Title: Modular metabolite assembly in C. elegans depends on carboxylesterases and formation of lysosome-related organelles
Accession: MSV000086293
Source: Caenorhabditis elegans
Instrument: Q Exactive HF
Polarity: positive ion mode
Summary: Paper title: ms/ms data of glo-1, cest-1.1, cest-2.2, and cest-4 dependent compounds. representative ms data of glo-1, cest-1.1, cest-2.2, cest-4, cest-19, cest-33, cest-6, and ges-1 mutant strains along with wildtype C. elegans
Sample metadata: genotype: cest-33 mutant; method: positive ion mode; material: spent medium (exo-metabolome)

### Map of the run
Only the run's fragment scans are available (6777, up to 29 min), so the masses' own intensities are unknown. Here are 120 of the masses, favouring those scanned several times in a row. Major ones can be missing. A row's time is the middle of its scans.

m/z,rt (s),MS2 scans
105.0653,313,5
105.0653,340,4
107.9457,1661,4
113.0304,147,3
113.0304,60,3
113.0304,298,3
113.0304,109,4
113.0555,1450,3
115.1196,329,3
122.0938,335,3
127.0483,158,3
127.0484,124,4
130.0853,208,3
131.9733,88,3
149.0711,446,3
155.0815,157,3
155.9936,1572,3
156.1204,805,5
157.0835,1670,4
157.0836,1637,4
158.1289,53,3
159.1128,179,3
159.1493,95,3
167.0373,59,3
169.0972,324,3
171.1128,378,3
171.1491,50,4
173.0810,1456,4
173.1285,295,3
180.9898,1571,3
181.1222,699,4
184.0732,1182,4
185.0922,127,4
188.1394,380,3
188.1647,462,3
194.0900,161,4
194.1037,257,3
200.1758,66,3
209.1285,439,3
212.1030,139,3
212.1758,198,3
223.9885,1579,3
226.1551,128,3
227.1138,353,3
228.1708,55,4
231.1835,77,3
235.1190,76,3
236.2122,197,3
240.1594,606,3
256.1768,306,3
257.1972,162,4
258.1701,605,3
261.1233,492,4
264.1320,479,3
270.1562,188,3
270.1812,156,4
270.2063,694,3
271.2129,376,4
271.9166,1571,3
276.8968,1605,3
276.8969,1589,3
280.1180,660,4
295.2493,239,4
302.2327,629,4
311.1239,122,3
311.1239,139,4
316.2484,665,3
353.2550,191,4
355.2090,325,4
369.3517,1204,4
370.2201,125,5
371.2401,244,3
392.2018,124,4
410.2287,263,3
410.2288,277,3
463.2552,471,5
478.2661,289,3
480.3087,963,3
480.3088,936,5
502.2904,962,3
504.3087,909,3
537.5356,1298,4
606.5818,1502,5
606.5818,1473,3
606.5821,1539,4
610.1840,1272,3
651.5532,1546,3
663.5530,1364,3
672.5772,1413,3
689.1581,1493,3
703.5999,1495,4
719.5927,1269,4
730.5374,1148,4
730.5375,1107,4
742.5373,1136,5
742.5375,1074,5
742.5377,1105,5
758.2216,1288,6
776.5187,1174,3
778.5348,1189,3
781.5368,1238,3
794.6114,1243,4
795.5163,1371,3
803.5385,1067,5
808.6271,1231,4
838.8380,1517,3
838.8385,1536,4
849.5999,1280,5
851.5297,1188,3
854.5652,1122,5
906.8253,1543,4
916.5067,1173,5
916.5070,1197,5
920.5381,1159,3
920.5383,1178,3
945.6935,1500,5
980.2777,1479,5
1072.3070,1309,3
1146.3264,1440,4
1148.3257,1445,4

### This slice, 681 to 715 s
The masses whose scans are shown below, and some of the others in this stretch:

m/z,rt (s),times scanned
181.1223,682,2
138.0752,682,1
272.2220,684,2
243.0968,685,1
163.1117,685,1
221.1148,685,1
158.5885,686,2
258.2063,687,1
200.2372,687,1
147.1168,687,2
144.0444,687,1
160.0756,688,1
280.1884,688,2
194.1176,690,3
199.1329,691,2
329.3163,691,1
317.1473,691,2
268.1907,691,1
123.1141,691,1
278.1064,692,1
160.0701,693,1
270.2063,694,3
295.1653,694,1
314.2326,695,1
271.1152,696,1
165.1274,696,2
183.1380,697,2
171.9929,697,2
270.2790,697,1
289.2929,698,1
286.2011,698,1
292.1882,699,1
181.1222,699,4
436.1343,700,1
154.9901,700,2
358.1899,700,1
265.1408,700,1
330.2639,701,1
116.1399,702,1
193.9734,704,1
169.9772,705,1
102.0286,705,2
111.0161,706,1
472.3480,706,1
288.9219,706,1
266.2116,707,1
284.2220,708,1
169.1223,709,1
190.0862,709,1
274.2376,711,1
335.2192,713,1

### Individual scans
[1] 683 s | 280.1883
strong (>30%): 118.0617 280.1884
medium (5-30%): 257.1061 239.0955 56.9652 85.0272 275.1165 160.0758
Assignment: C14H27NNaO3+; most likely C14H27NO3 as [M+Na]+. No structure assigned. Another ion of the same compound would help confirm this.
Peak formulas, by exact mass:
  280.1884 = C14H27NNaO3+ (precursor)
  118.0617 = C6H9NNa+
  85.0272 = C4H5O2+

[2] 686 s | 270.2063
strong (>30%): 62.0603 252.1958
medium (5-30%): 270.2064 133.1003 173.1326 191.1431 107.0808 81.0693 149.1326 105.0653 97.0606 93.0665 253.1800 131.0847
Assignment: A weak lead: NAE 13:2;O, C15H27NO3, [M+H]+.
Peak formulas, by exact mass:
  270.2064 = C15H28NO3+ (precursor)
  252.1958 = C15H26NO2+ (H2O lost)
  191.1431 = C13H19O+
  173.1326 = C13H17+
  149.1326 = C11H17+
  133.1003 = C10H13+
  131.0847 = C10H11+
  81.0693 = C6H9+
  62.0603 = C2H8NO+

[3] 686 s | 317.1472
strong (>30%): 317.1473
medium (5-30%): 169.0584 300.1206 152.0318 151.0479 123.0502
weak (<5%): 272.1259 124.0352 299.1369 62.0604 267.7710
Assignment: C15H22N2NaO4+; most likely C15H22N2O4 as [M+Na]+. No structure assigned. Class: Carboxylic acids and derivatives.
Peak formulas, by exact mass:
  317.1473 = C15H22N2NaO4+ (precursor)
  169.0584 = C5H10N2NaO3+
  152.0318 = C5H7NNaO3+
  151.0479 = C5H8N2NaO2+
  62.0604 = C2H8NO+

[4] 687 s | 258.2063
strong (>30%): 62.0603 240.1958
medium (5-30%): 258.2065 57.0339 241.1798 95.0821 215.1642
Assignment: Elutes with scan 1, and together they fit one molecule, C14H27NO3, as [M+Na]+ there and [M+H]+ here. So this ion is probably C14H28NO3+.
Ranked candidates for C14H27NO3 [M+H]+:
  15% CCC(=O)CCCCCCCCC(=O)NCCO (in silico)
  4% CC(=O)CCCCCCCCCC(=O)NCCO (in silico)
  81% other
Peak formulas, by exact mass:
  258.2065 = C14H28NO3+ (precursor)
  241.1798 = C14H25O3+ (NH3 lost)
  240.1958 = C14H26NO2+ (H2O lost)
  215.1642 = C12H23O3+ (C2H5N lost)
  62.0603 = C2H8NO+
  57.0339 = C3H5O+

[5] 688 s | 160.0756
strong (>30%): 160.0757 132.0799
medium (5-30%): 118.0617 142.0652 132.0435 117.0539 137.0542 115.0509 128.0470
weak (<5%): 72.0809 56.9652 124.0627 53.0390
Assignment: Tentative composition C10H10NO+. Possibly formed in the source.
Peak formulas, by exact mass:
  160.0757 = C10H10NO+ (precursor)
  142.0652 = C10H8N+ (H2O lost)
  132.0799 = C9H10N+ (CO lost)
  132.0435 = C8H6NO+ (C2H4 lost)
  53.0390 = C4H5+

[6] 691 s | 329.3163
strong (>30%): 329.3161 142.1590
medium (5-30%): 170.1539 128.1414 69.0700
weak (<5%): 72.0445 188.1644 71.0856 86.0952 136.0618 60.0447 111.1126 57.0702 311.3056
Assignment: C19H41N2O2+; most likely C19H40N2O2 as [M+H]+. No structure assigned.
Peak formulas, by exact mass:
  329.3161 = C19H41N2O2+ (precursor)
  188.1644 = C10H22NO2+
  170.1539 = C10H20NO+
  142.1590 = C9H20N+
  86.0952 = C5H12N+
  72.0445 = C3H6NO+
  71.0856 = C5H11+
  69.0700 = C5H9+
  60.0447 = C2H6NO+
  57.0702 = C4H9+

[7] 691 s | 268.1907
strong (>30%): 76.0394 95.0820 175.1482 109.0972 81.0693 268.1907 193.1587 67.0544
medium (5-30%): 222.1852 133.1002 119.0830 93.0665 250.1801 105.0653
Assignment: Composition C15H26NO3+; not identified further. Class: Carboxylic acids and derivatives.
Peak formulas, by exact mass:
  268.1907 = C15H26NO3+ (precursor)
  250.1801 = C15H24NO2+ (H2O lost)
  222.1852 = C14H24NO+ (CH2O2 lost)
  193.1587 = C13H21O+ (C2H5NO2 lost)
  175.1482 = C13H19+ (C2H7NO3 lost)
  133.1002 = C10H13+
  81.0693 = C6H9+
  76.0394 = C2H6NO2+
  67.0544 = C5H7+

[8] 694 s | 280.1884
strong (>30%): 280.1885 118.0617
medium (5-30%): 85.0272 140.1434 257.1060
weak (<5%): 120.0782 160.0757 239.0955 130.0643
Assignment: C14H27NNaO3+; most likely C14H27NO3 as [M+Na]+. No structure assigned. Another ion of the same compound would help confirm this.
Peak formulas, by exact mass:
  280.1885 = C14H27NNaO3+ (precursor)
  140.1434 = C9H18N+
  120.0782 = C6H11NNa+
  118.0617 = C6H9NNa+
  85.0272 = C4H5O2+

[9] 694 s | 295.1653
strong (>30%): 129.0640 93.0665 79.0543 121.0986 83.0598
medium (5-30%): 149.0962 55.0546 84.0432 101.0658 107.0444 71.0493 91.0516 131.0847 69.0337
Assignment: Comes out with scan 3, and together they fit one molecule, C15H22N2O4, as [M+Na]+ there and [M+H]+ here. So this ion is probably C15H23N2O4+.

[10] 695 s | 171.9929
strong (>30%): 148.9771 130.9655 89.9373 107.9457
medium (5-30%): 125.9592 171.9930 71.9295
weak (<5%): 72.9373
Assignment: Reads as inorganic or metal-containing ion.

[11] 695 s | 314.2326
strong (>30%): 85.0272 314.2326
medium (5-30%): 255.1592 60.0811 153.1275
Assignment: Composition C17H32NO4+; not identified further. Class: Fatty Acyls.
Peak formulas, by exact mass:
  314.2326 = C17H32NO4+ (precursor)
  153.1275 = C10H17O+
  85.0272 = C4H5O2+
  60.0811 = C3H10N+

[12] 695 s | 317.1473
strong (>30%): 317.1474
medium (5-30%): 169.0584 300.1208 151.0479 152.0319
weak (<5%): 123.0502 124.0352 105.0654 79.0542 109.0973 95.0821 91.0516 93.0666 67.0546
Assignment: C15H22N2NaO4+; most likely C15H22N2O4 as [M+Na]+. No structure assigned. Class: Carboxylic acids and derivatives.
Peak formulas, by exact mass:
  317.1474 = C15H22N2NaO4+ (precursor)
  169.0584 = C5H10N2NaO3+
  152.0319 = C5H7NNaO3+
  151.0479 = C5H8N2NaO2+
  105.0654 = C3H9N2O2+
  79.0542 = C6H7+
  67.0546 = C5H7+

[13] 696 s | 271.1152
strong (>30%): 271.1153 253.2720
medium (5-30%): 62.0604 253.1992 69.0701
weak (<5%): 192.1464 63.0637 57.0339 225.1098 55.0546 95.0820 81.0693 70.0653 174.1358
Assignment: Small ions: 81.0693 C6H9+, 70.0653 C4H8N+, 69.0701 C5H9+.

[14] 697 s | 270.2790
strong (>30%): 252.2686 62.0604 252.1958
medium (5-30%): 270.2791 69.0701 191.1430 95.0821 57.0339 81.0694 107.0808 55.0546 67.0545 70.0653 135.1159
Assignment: C17H36NO+; most likely C17H35NO as [M+H]+. No structure assigned.
Peak formulas, by exact mass:
  270.2791 = C17H36NO+ (precursor)
  252.2686 = C17H34N+ (H2O lost)
  135.1159 = C10H15+
  81.0694 = C6H9+
  70.0653 = C4H8N+
  69.0701 = C5H9+
  67.0545 = C5H7+
  62.0604 = C2H8NO+
  57.0339 = C3H5O+
  55.0546 = C4H7+

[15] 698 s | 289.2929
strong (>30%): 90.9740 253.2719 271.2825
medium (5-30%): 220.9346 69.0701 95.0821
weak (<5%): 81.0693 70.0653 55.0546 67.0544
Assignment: Losses from the precursor: H2O to 271.2825, 2 H2O to 253.2719. Small ions: 69.0701 C5H9+.

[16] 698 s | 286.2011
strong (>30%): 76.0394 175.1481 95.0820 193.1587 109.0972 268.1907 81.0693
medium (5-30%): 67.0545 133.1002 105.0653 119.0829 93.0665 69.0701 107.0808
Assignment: Composition C15H28NO4+; not identified further. Class: Carboxylic acids and derivatives.
Peak formulas, by exact mass:
  268.1907 = C15H26NO3+ (H2O lost)
  193.1587 = C13H21O+ (C2H7NO3 lost)
  175.1481 = C13H19+
  133.1002 = C10H13+
  81.0693 = C6H9+
  76.0394 = C2H6NO2+
  69.0701 = C5H9+
  67.0545 = C5H7+

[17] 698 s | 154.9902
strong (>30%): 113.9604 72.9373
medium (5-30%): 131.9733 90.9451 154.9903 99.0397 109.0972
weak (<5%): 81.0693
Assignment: Reads as inorganic or metal-containing ion.

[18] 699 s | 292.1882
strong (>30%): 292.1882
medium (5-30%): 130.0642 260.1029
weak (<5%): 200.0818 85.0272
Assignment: This mass peaks at the same time as that of scan 2, and together they fit one molecule, C15H27NO3, as [M+H]+ there and [M+Na]+ here. A weak lead: NAE 13:2;O, C15H27NO3, [M+Na]+. Another ion of the same compound would help confirm this.
Peak formulas, by exact mass:
  292.1882 = C15H27NNaO3+ (precursor)
  130.0642 = C9H8N+
  85.0272 = C4H5O2+

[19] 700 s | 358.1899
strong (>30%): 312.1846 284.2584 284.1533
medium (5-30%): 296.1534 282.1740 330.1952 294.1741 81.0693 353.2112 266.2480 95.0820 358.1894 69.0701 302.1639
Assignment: Small ions: 81.0693 C6H9+, 69.0701 C5H9+.

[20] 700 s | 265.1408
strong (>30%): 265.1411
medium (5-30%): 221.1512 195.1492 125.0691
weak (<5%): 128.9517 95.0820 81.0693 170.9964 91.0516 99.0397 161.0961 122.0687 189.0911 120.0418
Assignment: Tentative composition C13H22NaO4+. This spectrum alone may not be enough to confirm it.
Peak formulas, by exact mass:
  265.1411 = C13H22NaO4+ (precursor)
  221.1512 = C12H22NaO2+ (CO2 lost)
  161.0961 = C11H13O+
  81.0693 = C6H9+

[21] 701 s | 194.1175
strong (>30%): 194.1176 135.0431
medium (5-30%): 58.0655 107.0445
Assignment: [M]+ of C11H16NO2; best candidate, uncertain: (4-carboxyphenyl)methyl-trimethylazanium, C[N+](C)(C)Cc1ccc(C(=O)O)cc1.
Ranked candidates for C11H16NO2 [M]+:
  58% (4-carboxyphenyl)methyl-trimethylazanium, C[N+](C)(C)Cc1ccc(C(=O)O)cc1
  6% (3-carboxyphenyl)methyl-trimethylazanium, C[N+](C)(C)Cc1cccc(C(=O)O)c1
  36% other
Peak formulas, by exact mass:
  194.1176 = C11H16NO2+ (precursor)
  135.0431 = C8H7O2+ (C3H9N lost)
  58.0655 = C3H8N+

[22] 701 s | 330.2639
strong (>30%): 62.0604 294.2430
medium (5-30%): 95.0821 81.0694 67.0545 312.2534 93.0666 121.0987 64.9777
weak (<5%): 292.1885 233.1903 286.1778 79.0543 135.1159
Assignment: A weak lead: NAE 16:1;O2, C18H35NO4, [M+H]+.
Peak formulas, by exact mass:
  135.1159 = C10H15+
  81.0694 = C6H9+
  79.0543 = C6H7+
  67.0545 = C5H7+
  62.0604 = C2H8NO+

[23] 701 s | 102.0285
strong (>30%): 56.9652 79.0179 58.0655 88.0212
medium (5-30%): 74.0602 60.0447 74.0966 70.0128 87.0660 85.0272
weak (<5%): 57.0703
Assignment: Not annotated.

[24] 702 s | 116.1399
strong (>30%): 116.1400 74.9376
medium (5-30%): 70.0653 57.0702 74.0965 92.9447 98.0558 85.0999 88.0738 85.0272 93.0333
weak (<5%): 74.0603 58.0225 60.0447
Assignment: No annotation.

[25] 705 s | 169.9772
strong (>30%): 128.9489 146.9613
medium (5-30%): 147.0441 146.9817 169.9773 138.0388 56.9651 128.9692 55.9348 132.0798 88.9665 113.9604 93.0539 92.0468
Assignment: Reads as inorganic or metal-containing ion. A better scan would help confirm this.

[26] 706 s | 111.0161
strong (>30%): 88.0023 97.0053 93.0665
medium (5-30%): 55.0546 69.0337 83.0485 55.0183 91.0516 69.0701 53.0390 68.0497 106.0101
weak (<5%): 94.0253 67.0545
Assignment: No confident match or formula.

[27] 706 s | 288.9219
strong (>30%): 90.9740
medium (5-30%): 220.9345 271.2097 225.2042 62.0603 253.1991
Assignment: Reads as inorganic or metal-containing ion. A better scan would help confirm this.

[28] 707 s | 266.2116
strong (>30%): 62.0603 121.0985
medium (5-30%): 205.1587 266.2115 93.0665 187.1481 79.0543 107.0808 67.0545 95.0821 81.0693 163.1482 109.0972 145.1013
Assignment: [M+H]+ of NAE 14:3, C16H27NO2 (rule-based lipid annotation). The chain is known only by its carbons and double bonds.
Peak formulas, by exact mass:
  266.2115 = C16H28NO2+ (precursor)
  205.1587 = C14H21O+ (C2H7NO lost)
  187.1481 = C14H19+
  163.1482 = C12H19+
  145.1013 = C11H13+
  81.0693 = C6H9+
  79.0543 = C6H7+
  67.0545 = C5H7+
  62.0603 = C2H8NO+

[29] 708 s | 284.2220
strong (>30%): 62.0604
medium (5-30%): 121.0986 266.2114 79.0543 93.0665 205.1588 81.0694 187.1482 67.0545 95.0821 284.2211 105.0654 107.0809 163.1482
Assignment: C16H30NO3+; most likely C16H29NO3 as [M+H]+. No structure assigned.
Peak formulas, by exact mass:
  284.2211 = C16H30NO3+ (precursor)
  266.2114 = C16H28NO2+ (H2O lost)
  205.1588 = C14H21O+
  187.1482 = C14H19+
  163.1482 = C12H19+
  81.0694 = C6H9+
  79.0543 = C6H7+
  67.0545 = C5H7+
  62.0604 = C2H8NO+

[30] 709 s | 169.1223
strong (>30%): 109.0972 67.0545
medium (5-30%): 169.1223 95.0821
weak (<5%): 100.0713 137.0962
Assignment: Tentative composition C10H17O2+. This spectrum alone may not be enough to confirm it. Some main peaks are unassigned, so the spectrum may be mixed.

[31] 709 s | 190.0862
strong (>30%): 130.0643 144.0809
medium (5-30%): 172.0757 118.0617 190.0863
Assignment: C11H12NO2+; most likely C11H11NO2 as [M+H]+. No structure assigned. Class: Indoles and derivatives.
Ranked candidates for C11H11NO2 [M+H]+:
  13% 2-hydroxy-3-(1H-indol-3-yl)propanal, O=CC(O)Cc1c[nH]c2ccccc12
  5% 2-hydroxy-3-(1H-indol-2-yl)propanal, O=CC(O)Cc1cc2ccccc2[nH]1
  82% other
Peak formulas, by exact mass:
  190.0863 = C11H12NO2+ (precursor)
  172.0757 = C11H10NO+ (H2O lost)
  144.0809 = C10H10N+ (CH2O2 lost)
  130.0643 = C9H8N+ (C2H4O2 lost)

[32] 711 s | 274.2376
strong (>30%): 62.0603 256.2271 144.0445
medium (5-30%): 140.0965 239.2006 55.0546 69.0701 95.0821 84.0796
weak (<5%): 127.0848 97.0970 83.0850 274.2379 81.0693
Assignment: C15H32NO3+; most likely C15H31NO3 as [M+H]+. No structure assigned. Class: Organonitrogen compounds.
Ranked candidates for C15H31NO3 [M+H]+:
  9% CCCCCCCCCCC(O)CC(=O)NCCO (in silico)
  9% O=C(CCCCCCCCCCCCO)NCCO (in silico)
  82% other
Peak formulas, by exact mass:
  274.2379 = C15H32NO3+ (precursor)
  256.2271 = C15H30NO2+ (H2O lost)
  239.2006 = C15H27O2+ (H2O + NH3 lost)
  84.0796 = C5H10N+
  83.0850 = C6H11+
  81.0693 = C6H9+
  69.0701 = C5H9+
  62.0603 = C2H8NO+
  55.0546 = C4H7+

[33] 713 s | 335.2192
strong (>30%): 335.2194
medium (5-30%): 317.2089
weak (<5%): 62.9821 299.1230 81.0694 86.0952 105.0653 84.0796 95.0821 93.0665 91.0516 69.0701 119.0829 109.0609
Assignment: Tentative composition C18H32NaO4+.

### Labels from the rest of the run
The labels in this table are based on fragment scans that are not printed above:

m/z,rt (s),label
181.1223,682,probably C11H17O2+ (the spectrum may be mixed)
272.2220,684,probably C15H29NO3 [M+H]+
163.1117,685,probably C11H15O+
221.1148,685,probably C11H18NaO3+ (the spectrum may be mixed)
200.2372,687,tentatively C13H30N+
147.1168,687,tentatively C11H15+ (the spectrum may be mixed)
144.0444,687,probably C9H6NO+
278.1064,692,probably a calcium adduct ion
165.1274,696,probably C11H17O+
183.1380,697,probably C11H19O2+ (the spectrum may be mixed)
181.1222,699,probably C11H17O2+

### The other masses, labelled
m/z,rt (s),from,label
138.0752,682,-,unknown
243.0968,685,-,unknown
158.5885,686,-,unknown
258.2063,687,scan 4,probably C14H27NO3 [M+H]+
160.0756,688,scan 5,tentatively C10H10NO+
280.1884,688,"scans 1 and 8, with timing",probably [M+Na]+ of the molecule that gives 258.2063 (C14H27NO3)
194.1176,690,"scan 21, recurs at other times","tentatively (4-carboxyphenyl)methyl-trimethylazanium, C11H16NO2 [M]+, usually a lab contaminant (perhaps background, or a peak's tail)"
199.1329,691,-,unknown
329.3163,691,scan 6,probably C19H40N2O2 [M+H]+
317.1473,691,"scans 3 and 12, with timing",probably [M+Na]+ of the molecule that gives 295.1653 (C15H22N2O4)
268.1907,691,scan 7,C15H26NO3+
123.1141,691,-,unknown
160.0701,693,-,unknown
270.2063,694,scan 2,"tentatively NAE 13:2;O, C15H27NO3 [M+H]+"
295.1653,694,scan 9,probably C15H22N2O4 [M+H]+
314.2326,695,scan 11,C17H32NO4+
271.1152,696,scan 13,unknown
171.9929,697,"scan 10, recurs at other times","probably an inorganic or metal-containing ion (perhaps background, or a peak's tail)"
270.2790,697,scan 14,probably C17H35NO [M+H]+
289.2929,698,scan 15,unknown
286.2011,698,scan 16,C15H28NO4+
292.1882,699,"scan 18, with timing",probably [M+Na]+ of the molecule that gives 270.2063 (tentatively NAE 13:2;O)
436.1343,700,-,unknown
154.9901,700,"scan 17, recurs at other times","probably an inorganic or metal-containing ion (perhaps background, or a peak's tail)"
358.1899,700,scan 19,unknown
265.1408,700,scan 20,tentatively C13H22NaO4+
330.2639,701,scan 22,"tentatively NAE 16:1;O2, C18H35NO4 [M+H]+"
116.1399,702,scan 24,unknown
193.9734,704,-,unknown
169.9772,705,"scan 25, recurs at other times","probably an inorganic or metal-containing ion (perhaps background, or a peak's tail)"
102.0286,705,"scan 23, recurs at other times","unknown (perhaps background, or a peak's tail)"
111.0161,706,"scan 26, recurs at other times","unknown (perhaps background, or a peak's tail)"
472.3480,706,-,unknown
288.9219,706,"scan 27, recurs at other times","probably an inorganic or metal-containing ion (perhaps background, or a peak's tail)"
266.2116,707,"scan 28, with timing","NAE 14:3, C16H27NO2 [M+H]+, though it may just be [M+H-H2O]+ of the molecule that gives 284.2220 (C16H29NO3)"
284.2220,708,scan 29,probably C16H29NO3 [M+H]+
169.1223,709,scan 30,tentatively C10H17O2+ (the spectrum may be mixed)
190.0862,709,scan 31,probably C11H11NO2 [M+H]+
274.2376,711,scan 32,probably C15H31NO3 [M+H]+
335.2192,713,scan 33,tentatively C18H32NaO4+

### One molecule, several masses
- At 687 s, 2 masses probably come from one molecule, C14H27NO3: 258.2063 [M+H]+ and 280.1884 [M+Na]+.
- At 694 s, 2 masses probably come from one molecule, tentatively NAE 13:2;O (C15H27NO3): 270.2063 [M+H]+ and 292.1882 [M+Na]+.
- At 694 s, 2 masses probably come from one molecule, C15H22N2O4: 295.1653 [M+H]+ and 317.1473 [M+Na]+.